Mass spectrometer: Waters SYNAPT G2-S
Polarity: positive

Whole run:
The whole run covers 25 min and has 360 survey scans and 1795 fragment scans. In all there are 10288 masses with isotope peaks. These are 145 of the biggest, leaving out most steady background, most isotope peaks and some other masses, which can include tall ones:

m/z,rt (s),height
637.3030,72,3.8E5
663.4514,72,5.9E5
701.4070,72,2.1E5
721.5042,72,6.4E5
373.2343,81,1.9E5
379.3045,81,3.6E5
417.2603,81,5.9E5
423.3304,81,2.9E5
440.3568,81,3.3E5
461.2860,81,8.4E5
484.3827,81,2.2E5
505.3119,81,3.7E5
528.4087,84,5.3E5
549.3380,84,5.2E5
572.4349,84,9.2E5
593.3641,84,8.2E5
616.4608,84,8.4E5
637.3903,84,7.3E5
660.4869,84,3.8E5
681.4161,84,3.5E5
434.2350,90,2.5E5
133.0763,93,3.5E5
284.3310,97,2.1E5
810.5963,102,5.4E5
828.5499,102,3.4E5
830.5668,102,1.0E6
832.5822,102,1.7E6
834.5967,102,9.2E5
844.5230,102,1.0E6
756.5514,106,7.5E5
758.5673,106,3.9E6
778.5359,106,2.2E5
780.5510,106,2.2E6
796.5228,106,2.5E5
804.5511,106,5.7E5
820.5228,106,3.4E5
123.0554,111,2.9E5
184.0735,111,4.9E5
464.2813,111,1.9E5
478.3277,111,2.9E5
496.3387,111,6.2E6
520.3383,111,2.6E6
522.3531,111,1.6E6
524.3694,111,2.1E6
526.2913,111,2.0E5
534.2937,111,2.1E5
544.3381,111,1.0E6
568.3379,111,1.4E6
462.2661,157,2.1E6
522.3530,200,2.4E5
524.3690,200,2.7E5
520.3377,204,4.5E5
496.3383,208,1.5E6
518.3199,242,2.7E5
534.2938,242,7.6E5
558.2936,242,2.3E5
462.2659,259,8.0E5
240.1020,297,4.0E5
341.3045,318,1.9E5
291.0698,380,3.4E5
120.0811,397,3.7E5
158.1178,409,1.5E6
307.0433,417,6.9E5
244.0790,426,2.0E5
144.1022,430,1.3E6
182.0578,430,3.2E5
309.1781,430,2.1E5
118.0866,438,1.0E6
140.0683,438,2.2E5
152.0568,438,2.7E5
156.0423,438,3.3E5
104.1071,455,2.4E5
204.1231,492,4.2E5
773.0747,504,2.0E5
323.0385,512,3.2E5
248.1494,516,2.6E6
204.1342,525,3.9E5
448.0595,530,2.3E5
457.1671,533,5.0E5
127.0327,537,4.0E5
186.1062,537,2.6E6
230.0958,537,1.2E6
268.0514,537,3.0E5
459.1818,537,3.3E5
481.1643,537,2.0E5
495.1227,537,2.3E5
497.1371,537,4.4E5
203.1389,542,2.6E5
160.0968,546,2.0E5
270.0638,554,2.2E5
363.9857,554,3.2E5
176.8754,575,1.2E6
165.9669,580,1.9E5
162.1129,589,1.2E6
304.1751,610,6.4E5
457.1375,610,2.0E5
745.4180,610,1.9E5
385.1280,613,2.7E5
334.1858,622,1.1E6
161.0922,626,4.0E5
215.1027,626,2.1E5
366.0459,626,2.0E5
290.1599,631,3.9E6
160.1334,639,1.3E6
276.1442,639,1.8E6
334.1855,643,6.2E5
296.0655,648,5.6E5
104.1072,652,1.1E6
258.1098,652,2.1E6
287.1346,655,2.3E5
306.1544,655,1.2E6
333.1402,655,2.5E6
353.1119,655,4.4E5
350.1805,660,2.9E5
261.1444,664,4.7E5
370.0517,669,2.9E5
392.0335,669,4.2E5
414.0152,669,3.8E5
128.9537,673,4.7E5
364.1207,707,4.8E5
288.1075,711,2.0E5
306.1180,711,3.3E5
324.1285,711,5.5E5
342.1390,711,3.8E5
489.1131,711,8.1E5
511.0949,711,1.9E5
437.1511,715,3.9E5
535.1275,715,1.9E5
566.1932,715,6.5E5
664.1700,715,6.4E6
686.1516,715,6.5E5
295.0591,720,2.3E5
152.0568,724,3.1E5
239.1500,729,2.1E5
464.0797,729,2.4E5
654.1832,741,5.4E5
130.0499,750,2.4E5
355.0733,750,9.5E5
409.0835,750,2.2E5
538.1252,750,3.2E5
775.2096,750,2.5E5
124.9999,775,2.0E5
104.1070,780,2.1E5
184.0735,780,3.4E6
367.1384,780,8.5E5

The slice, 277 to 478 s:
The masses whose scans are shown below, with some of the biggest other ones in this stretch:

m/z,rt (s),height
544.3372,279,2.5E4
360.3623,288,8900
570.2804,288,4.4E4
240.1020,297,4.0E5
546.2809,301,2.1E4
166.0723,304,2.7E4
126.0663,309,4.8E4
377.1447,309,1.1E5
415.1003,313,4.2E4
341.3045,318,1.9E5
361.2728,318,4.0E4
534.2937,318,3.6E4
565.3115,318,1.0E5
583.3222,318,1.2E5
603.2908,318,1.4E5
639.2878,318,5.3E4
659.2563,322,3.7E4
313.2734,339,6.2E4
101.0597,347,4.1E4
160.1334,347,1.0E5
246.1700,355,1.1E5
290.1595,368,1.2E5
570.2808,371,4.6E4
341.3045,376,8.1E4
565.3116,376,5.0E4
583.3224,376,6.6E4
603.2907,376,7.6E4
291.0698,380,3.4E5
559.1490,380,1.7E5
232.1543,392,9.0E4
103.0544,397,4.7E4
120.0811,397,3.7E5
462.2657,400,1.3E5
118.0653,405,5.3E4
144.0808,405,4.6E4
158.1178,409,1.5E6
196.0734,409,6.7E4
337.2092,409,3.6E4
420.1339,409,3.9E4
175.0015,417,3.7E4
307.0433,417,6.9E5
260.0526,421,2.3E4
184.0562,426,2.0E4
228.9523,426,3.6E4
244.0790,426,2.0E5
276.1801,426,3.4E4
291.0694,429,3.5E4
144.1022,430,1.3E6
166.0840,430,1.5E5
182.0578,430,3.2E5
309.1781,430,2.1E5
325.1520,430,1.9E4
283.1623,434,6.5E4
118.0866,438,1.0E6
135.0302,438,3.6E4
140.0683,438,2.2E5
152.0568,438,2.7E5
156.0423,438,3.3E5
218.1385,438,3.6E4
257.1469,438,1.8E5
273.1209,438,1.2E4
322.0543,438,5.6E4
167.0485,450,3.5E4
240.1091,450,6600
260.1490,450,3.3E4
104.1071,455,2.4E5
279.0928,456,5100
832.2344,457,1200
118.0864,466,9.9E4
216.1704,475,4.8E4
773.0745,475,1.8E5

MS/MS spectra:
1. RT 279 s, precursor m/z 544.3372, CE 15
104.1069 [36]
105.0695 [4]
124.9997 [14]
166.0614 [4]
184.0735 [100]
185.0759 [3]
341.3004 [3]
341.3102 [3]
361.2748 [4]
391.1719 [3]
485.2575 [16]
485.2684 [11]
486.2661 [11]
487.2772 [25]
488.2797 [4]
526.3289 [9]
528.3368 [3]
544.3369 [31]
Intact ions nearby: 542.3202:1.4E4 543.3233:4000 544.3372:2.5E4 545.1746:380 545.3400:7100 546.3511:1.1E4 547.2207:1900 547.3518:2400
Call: Likely the lipid LPC 20:4 (C28H50NO7P, [M+H]+). Estimated probability 0.86.

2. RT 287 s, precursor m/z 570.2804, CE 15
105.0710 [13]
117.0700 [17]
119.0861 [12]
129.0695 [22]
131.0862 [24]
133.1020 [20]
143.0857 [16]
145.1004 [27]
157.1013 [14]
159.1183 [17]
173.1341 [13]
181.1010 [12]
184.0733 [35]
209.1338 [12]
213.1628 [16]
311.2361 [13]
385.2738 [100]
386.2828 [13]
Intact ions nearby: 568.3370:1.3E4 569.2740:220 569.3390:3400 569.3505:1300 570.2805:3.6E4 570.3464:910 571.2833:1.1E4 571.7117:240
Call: Likely the lipid LPS 22:6 (C28H44NO9P, [M+H]+). Estimated probability 0.78.

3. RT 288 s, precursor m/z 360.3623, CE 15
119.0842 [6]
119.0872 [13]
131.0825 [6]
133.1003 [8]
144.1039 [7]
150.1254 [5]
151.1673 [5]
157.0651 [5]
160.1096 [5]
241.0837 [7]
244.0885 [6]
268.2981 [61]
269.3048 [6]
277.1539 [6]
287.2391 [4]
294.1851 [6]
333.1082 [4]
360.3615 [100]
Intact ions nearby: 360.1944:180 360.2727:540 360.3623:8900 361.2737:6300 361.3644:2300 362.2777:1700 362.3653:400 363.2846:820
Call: Composition C25H46N+; not identified further. This scan alone may not settle the call.

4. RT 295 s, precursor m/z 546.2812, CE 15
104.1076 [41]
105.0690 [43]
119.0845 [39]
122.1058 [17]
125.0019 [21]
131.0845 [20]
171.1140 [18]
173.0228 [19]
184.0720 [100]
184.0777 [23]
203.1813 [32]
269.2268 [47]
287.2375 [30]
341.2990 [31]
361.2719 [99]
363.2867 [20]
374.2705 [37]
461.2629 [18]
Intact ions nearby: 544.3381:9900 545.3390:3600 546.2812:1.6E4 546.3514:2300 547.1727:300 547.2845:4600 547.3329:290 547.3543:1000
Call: Composition C26H45NO9P+; not identified further. This scan alone may not settle the call.

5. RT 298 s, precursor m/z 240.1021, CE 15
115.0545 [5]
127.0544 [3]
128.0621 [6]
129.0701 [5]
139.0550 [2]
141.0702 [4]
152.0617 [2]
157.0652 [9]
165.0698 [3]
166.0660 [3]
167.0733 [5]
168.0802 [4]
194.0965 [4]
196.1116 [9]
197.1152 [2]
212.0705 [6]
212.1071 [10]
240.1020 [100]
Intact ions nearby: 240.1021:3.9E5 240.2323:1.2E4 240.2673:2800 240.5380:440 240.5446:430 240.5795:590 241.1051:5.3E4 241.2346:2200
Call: Reads as calcium adduct ion (CaC9H18N3O2+). Estimated probability 0.54.

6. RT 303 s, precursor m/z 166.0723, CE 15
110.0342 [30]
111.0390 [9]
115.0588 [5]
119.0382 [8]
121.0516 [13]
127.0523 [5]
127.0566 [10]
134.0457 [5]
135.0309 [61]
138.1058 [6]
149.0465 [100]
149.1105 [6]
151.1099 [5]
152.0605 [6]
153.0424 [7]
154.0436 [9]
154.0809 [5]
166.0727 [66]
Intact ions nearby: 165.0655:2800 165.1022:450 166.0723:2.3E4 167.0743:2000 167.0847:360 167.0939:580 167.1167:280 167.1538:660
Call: C6H8N5O+; most likely C6H7N5O as [M+H]+. No structure assigned. Estimated probability 0.95.
Ranked candidates for C6H7N5O [M+H]+: 1-Methylguanine, Cn1c(N)nc2nc[nH]c2c1=O, p=26%; Cn1c(=O)[nH]c2[nH]cnc2c1=N, p=12%; 6-(aminomethyl)-1,7-dihydropurin-2-one, NCc1[nH]c(=O)nc2nc[nH]c12, p=10%; O6-MeG, COc1nc(N)nc2nc[nH]c12, p=6%; not listed, p=46%

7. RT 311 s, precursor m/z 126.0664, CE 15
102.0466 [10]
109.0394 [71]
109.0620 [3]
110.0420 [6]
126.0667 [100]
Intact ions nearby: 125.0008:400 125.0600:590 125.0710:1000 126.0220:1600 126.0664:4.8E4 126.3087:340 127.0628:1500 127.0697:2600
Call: Tentative composition C5H8N3O+. This scan alone may not settle the call. Estimated probability 0.89.
Ranked candidates for C5H7N3O [M+H]+: 2-methoxypyrimidin-4-amine, COc1nccc(N)n1, p=38%; 5-methylcytosine, Cc1cnc(=O)[nH]c1N, p=12%; not listed, p=50%

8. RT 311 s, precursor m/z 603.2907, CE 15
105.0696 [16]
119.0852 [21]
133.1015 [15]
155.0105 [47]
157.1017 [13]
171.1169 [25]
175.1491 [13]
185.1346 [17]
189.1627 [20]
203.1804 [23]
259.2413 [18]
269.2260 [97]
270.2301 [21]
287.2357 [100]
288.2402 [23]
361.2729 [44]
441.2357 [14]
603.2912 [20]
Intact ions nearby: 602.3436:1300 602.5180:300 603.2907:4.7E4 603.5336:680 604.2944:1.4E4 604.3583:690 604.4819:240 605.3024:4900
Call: Tentative composition C29H48O11P+. Estimated probability 0.73.

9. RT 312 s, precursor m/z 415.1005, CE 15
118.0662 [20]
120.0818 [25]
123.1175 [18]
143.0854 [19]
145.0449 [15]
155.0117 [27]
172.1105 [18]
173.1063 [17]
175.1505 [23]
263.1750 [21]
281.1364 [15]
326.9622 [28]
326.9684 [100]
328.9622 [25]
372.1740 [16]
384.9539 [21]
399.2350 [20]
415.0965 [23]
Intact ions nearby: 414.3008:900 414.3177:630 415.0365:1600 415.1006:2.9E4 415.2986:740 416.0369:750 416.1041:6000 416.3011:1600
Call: Composition C17H20KN4O6+; not identified further. Another ion of the same compound would help confirm this.

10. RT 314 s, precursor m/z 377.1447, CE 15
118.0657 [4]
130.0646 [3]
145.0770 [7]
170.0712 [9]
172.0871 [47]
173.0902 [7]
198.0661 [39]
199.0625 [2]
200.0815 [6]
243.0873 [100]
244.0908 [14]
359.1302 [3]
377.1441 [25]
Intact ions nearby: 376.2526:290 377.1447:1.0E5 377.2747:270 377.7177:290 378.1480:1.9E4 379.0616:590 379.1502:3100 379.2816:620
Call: C17H20N4O6, [M+H]+: Riboflavin or an isomer (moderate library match). Cc1cc2nc3c(=O)[nH]c(=O)nc-3n(CC(O)C(O)C(O)CO)c2cc1C. Class: Organoheterocyclic compounds / Pteridines and derivatives.

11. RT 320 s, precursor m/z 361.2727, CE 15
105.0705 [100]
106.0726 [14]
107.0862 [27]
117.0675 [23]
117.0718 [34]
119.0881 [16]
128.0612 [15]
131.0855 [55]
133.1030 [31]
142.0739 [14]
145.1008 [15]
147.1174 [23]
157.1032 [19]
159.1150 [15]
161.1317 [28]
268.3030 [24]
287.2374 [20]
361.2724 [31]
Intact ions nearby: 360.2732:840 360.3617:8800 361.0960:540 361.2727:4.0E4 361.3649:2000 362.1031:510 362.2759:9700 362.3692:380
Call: Comes out with scan 8, whose fragments include this mass, so it may be a piece broken off in the ion source. From this scan alone: Composition C23H37O3+; not identified further. Estimated probability 0.96.

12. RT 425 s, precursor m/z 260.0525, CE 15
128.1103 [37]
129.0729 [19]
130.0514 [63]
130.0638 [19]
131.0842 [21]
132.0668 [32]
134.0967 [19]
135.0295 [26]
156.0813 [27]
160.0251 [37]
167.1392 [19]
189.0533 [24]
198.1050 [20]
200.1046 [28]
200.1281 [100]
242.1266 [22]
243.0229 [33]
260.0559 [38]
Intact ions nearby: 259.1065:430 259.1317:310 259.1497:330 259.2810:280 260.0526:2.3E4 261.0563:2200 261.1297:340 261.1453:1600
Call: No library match. Formula: undetermined.

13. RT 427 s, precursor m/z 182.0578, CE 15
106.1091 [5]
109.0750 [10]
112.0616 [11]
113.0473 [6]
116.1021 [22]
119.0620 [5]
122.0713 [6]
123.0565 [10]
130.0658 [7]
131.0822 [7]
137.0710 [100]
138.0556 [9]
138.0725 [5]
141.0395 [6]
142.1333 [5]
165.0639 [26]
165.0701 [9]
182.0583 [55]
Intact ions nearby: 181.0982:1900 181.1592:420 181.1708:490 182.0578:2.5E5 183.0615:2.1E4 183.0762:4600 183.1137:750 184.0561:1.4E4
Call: Tentative composition C7H13KNO2+. Another ion of the same compound would help confirm this. Some main peaks are unassigned, so the spectrum may be mixed.

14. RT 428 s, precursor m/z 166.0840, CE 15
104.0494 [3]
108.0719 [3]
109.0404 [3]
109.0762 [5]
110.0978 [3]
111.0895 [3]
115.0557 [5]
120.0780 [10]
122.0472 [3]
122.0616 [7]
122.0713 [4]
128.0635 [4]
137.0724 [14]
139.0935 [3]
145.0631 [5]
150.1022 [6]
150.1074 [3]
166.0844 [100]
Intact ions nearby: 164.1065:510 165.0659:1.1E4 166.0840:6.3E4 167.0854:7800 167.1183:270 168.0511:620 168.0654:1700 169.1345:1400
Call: Comes out with scan 13, and the two masses fit one molecule, C7H13NO2, as [M+K]+ there and [M+Na]+ here. So this ion is probably C7H13NNaO2+.

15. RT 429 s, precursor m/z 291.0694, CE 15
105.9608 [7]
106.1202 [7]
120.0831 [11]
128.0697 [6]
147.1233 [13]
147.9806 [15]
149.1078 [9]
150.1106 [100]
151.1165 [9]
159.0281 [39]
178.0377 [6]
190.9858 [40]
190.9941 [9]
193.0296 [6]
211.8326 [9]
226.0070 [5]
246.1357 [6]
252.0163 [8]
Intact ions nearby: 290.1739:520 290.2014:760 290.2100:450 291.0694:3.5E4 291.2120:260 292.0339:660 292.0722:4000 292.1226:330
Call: Composition C10H12N4NaO5+; not identified further. This scan alone may not settle the call. Some main peaks are unassigned, so the spectrum may be mixed.

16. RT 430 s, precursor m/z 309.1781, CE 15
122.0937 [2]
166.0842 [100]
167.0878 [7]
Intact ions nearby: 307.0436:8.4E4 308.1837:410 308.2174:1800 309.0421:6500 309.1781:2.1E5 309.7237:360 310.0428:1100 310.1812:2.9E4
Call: Comes out with scan 13, and together they fit one molecule, C7H13NO2, as [M+K]+ there and [2M+Na]+ here. That would make the ion C14H26N2NaO4+.

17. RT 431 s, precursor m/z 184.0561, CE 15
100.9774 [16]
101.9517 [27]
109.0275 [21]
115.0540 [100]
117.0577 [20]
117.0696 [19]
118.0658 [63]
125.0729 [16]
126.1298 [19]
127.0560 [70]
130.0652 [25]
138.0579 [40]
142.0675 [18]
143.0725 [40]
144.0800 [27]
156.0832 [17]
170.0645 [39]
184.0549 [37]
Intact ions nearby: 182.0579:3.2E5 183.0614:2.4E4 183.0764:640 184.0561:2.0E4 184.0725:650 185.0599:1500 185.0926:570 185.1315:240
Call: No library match. Formula: undetermined.

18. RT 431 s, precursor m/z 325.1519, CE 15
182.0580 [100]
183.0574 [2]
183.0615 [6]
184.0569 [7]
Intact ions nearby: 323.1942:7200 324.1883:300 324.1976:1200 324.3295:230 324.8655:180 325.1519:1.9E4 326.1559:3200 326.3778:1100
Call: Appears at about the same time as scan 13, and together they fit one molecule, C7H13NO2, as [M+K]+ there and [2M+K]+ here. The ion is then C14H26KN2O4+.

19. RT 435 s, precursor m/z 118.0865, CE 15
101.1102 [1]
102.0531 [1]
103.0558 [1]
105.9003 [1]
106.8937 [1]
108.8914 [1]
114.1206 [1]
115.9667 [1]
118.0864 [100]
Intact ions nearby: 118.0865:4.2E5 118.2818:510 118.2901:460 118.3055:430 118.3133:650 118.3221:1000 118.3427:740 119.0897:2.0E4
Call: Composition C5H12NO2+; not identified further. May be an in-source fragment.

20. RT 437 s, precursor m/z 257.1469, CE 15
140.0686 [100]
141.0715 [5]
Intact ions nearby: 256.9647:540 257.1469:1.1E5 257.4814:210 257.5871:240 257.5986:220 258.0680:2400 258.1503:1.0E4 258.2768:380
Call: Comes out with scan 19, and the two masses fit one molecule, C5H11NO2, as [M+H]+ there and [2M+Na]+ here. That would make the ion C10H22N2NaO4+.

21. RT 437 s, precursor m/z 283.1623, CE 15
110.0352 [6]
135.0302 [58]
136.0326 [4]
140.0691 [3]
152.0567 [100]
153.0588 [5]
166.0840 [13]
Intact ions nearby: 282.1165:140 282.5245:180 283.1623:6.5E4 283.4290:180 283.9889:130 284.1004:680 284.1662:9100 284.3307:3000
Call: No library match. Formula candidates: C12H24N2NaO4+, score 0.19.

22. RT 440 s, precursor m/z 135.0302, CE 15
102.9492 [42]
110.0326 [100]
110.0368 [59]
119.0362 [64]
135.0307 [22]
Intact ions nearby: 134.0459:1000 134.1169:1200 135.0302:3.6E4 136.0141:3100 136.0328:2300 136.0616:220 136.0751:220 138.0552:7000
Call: Tentative composition C5H3N4O+. Another ion of the same compound would help confirm this. Some main peaks are unassigned, so the spectrum may be mixed.

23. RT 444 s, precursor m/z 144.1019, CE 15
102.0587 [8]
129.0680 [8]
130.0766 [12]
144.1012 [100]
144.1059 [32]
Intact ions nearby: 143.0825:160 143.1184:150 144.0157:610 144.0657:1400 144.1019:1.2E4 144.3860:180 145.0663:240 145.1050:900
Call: This mass peaks at the same time as that of scan 13, and together they fit one molecule, C7H13NO2, as [M+K]+ there and [M+H]+ here. So this ion is probably C7H14NO2+.

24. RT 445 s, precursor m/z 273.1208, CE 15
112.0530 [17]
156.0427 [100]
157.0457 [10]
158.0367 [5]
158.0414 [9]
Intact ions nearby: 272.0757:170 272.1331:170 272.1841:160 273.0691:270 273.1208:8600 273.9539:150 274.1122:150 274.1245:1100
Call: Elutes with scan 19, and together they fit one molecule, C5H11NO2, as [M+H]+ there and [2M+K]+ here. So this ion is probably C10H22KN2O4+.

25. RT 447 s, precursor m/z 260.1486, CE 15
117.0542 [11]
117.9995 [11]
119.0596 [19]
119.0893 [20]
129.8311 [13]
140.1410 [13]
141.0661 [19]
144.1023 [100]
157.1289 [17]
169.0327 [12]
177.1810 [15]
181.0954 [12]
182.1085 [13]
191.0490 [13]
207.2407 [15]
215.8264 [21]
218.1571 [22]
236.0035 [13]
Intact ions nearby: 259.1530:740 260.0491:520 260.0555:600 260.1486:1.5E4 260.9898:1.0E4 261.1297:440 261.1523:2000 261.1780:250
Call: Tentative composition C12H22NO5+. Some main peaks are unassigned, so the spectrum may be mixed.

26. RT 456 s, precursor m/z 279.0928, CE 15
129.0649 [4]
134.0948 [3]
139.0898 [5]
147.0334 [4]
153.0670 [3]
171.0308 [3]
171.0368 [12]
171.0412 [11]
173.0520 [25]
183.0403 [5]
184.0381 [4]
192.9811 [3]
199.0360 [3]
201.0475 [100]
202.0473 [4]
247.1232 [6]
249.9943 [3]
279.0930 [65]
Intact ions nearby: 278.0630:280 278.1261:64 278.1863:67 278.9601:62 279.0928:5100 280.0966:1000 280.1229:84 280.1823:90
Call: Tentatively Triphenylphosphine oxide, O=P(c1ccccc1)(c1ccccc1)c1ccccc1 (C18H15OP, [M+H]+). Estimated probability 0.70. Class: Benzene and substituted derivatives. This scan alone may not settle the call.
Ranked candidates for C18H15OP [M+H]+: Triphenylphosphine oxide, O=P(c1ccccc1)(c1ccccc1)c1ccccc1, p=70%; not listed, p=30%

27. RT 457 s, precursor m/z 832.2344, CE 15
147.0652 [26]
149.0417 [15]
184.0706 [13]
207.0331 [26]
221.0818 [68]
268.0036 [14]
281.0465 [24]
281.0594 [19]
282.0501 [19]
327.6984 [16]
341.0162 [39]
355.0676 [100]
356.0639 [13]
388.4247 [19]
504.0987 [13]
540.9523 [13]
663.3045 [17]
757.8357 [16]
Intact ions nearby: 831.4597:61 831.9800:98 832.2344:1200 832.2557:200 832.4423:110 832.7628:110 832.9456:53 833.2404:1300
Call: Reads as siloxane background ion. This scan alone may not settle the call. Estimated probability 0.93.

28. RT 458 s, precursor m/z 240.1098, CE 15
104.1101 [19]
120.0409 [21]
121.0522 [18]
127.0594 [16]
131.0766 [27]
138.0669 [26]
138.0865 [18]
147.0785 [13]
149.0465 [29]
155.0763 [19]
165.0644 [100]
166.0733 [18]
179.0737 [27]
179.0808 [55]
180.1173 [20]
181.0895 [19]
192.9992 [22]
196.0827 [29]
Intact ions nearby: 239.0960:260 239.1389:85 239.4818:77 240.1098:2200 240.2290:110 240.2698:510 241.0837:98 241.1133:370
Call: Tentatively Dihydrobiopterin, CC(O)C(O)C1=Nc2c([nH]c(N)nc2=O)NC1 (C9H13N5O3, [M+H]+). This scan alone may not settle the call. Estimated probability 0.53.
Ranked candidates for C9H13N5O3 [M+H]+: Dihydrobiopterin, CC(O)C(O)C1=Nc2c([nH]c(N)nc2=O)NC1, p=53%; 6-Lactoyltetrahydropterin, CC(O)C(=O)C1CNc2[nH]c(N)nc(=O)c2N1, p=7%; not listed, p=40%

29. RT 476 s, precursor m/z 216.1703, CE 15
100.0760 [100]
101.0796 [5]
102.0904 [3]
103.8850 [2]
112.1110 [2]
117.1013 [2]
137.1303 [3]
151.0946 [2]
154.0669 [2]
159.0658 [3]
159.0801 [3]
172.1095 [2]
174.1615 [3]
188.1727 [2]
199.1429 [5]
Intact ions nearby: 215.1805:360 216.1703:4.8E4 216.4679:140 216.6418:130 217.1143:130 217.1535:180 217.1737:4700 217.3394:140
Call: Tentative composition C10H22N3O2+. This scan alone may not settle the call. Estimated probability 0.72.

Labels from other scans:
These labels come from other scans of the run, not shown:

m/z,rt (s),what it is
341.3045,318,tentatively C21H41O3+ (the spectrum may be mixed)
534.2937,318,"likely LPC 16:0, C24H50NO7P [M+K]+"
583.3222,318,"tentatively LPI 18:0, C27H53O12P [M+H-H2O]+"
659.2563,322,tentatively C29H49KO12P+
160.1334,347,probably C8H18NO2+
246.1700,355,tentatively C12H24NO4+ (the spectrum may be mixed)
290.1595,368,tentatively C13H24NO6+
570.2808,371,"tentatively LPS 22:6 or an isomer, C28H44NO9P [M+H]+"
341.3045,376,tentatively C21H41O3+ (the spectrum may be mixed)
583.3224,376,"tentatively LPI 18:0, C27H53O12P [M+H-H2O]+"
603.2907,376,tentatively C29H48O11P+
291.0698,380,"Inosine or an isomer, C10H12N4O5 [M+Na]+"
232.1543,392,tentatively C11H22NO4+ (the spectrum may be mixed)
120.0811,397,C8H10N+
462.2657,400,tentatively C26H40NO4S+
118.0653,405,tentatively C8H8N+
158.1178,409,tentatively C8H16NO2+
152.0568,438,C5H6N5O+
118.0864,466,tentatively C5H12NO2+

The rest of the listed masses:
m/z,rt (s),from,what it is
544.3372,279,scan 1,"likely LPC 20:4, C28H50NO7P [M+H]+"
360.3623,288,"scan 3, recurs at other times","probably C25H46N+ (perhaps background, or a peak's tail)"
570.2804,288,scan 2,"likely LPS 22:6, C28H44NO9P [M+H]+"
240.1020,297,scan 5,probably a calcium adduct ion
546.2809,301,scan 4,probably C26H45NO9P+
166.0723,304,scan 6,probably C6H7N5O [M+H]+
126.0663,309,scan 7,tentatively C5H8N3O+
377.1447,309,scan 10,"tentatively Riboflavin or an isomer, C17H20N4O6 [M+H]+"
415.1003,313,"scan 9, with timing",probably [M+K]+ of the molecule that gives 377.1447 (tentatively Riboflavin or an isomer)
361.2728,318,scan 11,C23H37O3+
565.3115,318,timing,probably [M+H-2H2O]+ of the molecule that gives 583.3222 (tentatively LPI 18:0)
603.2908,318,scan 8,tentatively C29H48O11P+
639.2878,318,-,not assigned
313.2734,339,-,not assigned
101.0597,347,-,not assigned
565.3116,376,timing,probably [M+H-2H2O]+ of the molecule that gives 583.3224 (tentatively LPI 18:0)
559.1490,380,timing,probably [2M+Na]+ of the molecule that gives 291.0698 (Inosine or an isomer)
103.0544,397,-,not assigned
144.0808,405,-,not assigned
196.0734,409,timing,probably [M+K]+ of the molecule that gives 158.1178 (tentatively C8H15NO2)
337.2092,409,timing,probably [2M+Na]+ of the molecule that gives 158.1178 (tentatively C8H15NO2)
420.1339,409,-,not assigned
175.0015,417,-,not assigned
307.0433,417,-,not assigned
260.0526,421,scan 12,not assigned
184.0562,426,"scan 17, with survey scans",probably an isotope peak of 182.0578
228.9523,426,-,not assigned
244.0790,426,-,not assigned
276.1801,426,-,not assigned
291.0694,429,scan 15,probably C10H12N4NaO5+ (the spectrum may be mixed)
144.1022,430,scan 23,"tentatively C7H14NO2+, which with 166.0840, 182.0578, 309.1781 and 325.1520 fits [M+H]+ of C7H13NO2"
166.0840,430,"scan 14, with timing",probably [M+Na]+ of the molecule that gives 144.1022 (tentatively C7H13NO2)
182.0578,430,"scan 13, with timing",probably [M+K]+ of the molecule that gives 144.1022 (tentatively C7H13NO2)
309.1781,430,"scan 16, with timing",probably [2M+Na]+ of the molecule that gives 144.1022 (tentatively C7H13NO2)
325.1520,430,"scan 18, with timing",probably [2M+K]+ of the molecule that gives 144.1022 (tentatively C7H13NO2)
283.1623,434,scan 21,not assigned
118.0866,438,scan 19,"probably C5H12NO2+, which with 140.0683, 156.0423, 257.1469 and 273.1209 fits [M+H]+ of C5H11NO2"
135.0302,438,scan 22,tentatively C5H3N4O+ (the spectrum may be mixed)
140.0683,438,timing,probably [M+Na]+ of the molecule that gives 118.0866 (C5H11NO2)
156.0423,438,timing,probably [M+K]+ of the molecule that gives 118.0866 (C5H11NO2)
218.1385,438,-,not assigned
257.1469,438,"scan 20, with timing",probably [2M+Na]+ of the molecule that gives 118.0866 (C5H11NO2)
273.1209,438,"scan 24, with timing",probably [2M+K]+ of the molecule that gives 118.0866 (C5H11NO2)
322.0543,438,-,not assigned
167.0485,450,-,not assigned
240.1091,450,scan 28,"tentatively Dihydrobiopterin, C9H13N5O3 [M+H]+"
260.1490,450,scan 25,tentatively C12H22NO5+ (the spectrum may be mixed)
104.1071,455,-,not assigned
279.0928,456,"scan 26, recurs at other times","tentatively Triphenylphosphine oxide, C18H15OP [M+H]+, usually a lab contaminant (perhaps background, or a peak's tail)"
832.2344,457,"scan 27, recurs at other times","probably a siloxane background ion (perhaps background, or a peak's tail)"
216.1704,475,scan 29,tentatively C10H22N3O2+
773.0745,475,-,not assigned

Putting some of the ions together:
- At 309 s, 2 masses probably come from one molecule, tentatively Riboflavin or an isomer (C17H20N4O6): 377.1447 [M+H]+ and 415.1003 [M+K]+.
- At 318 s, 2 masses probably come from one molecule, tentatively LPI 18:0 (C27H53O12P): 583.3222 [M+H-H2O]+ and 565.3115 [M+H-2H2O]+.
- At 376 s, 2 masses probably come from one molecule, tentatively LPI 18:0 (C27H53O12P): 583.3224 [M+H-H2O]+ and 565.3116 [M+H-2H2O]+.
- At 380 s, 2 masses probably come from one molecule, Inosine or an isomer (C10H12N4O5): 291.0698 [M+Na]+ and 559.1490 [2M+Na]+.
- At 409 s, 3 masses probably come from one molecule, C8H15NO2: 158.1178 [M+H]+, 196.0734 [M+K]+ and 337.2092 [2M+Na]+.
- At 430 s, 5 masses probably come from one molecule, C7H13NO2: 144.1022 [M+H]+, 166.0840 [M+Na]+, 182.0578 [M+K]+, 309.1781 [2M+Na]+ and 325.1520 [2M+K]+.
- At 438 s, 5 masses probably come from one molecule, C5H11NO2: 118.0866 [M+H]+, 140.0683 [M+Na]+, 156.0423 [M+K]+, 257.1469 [2M+Na]+ and 273.1209 [2M+K]+.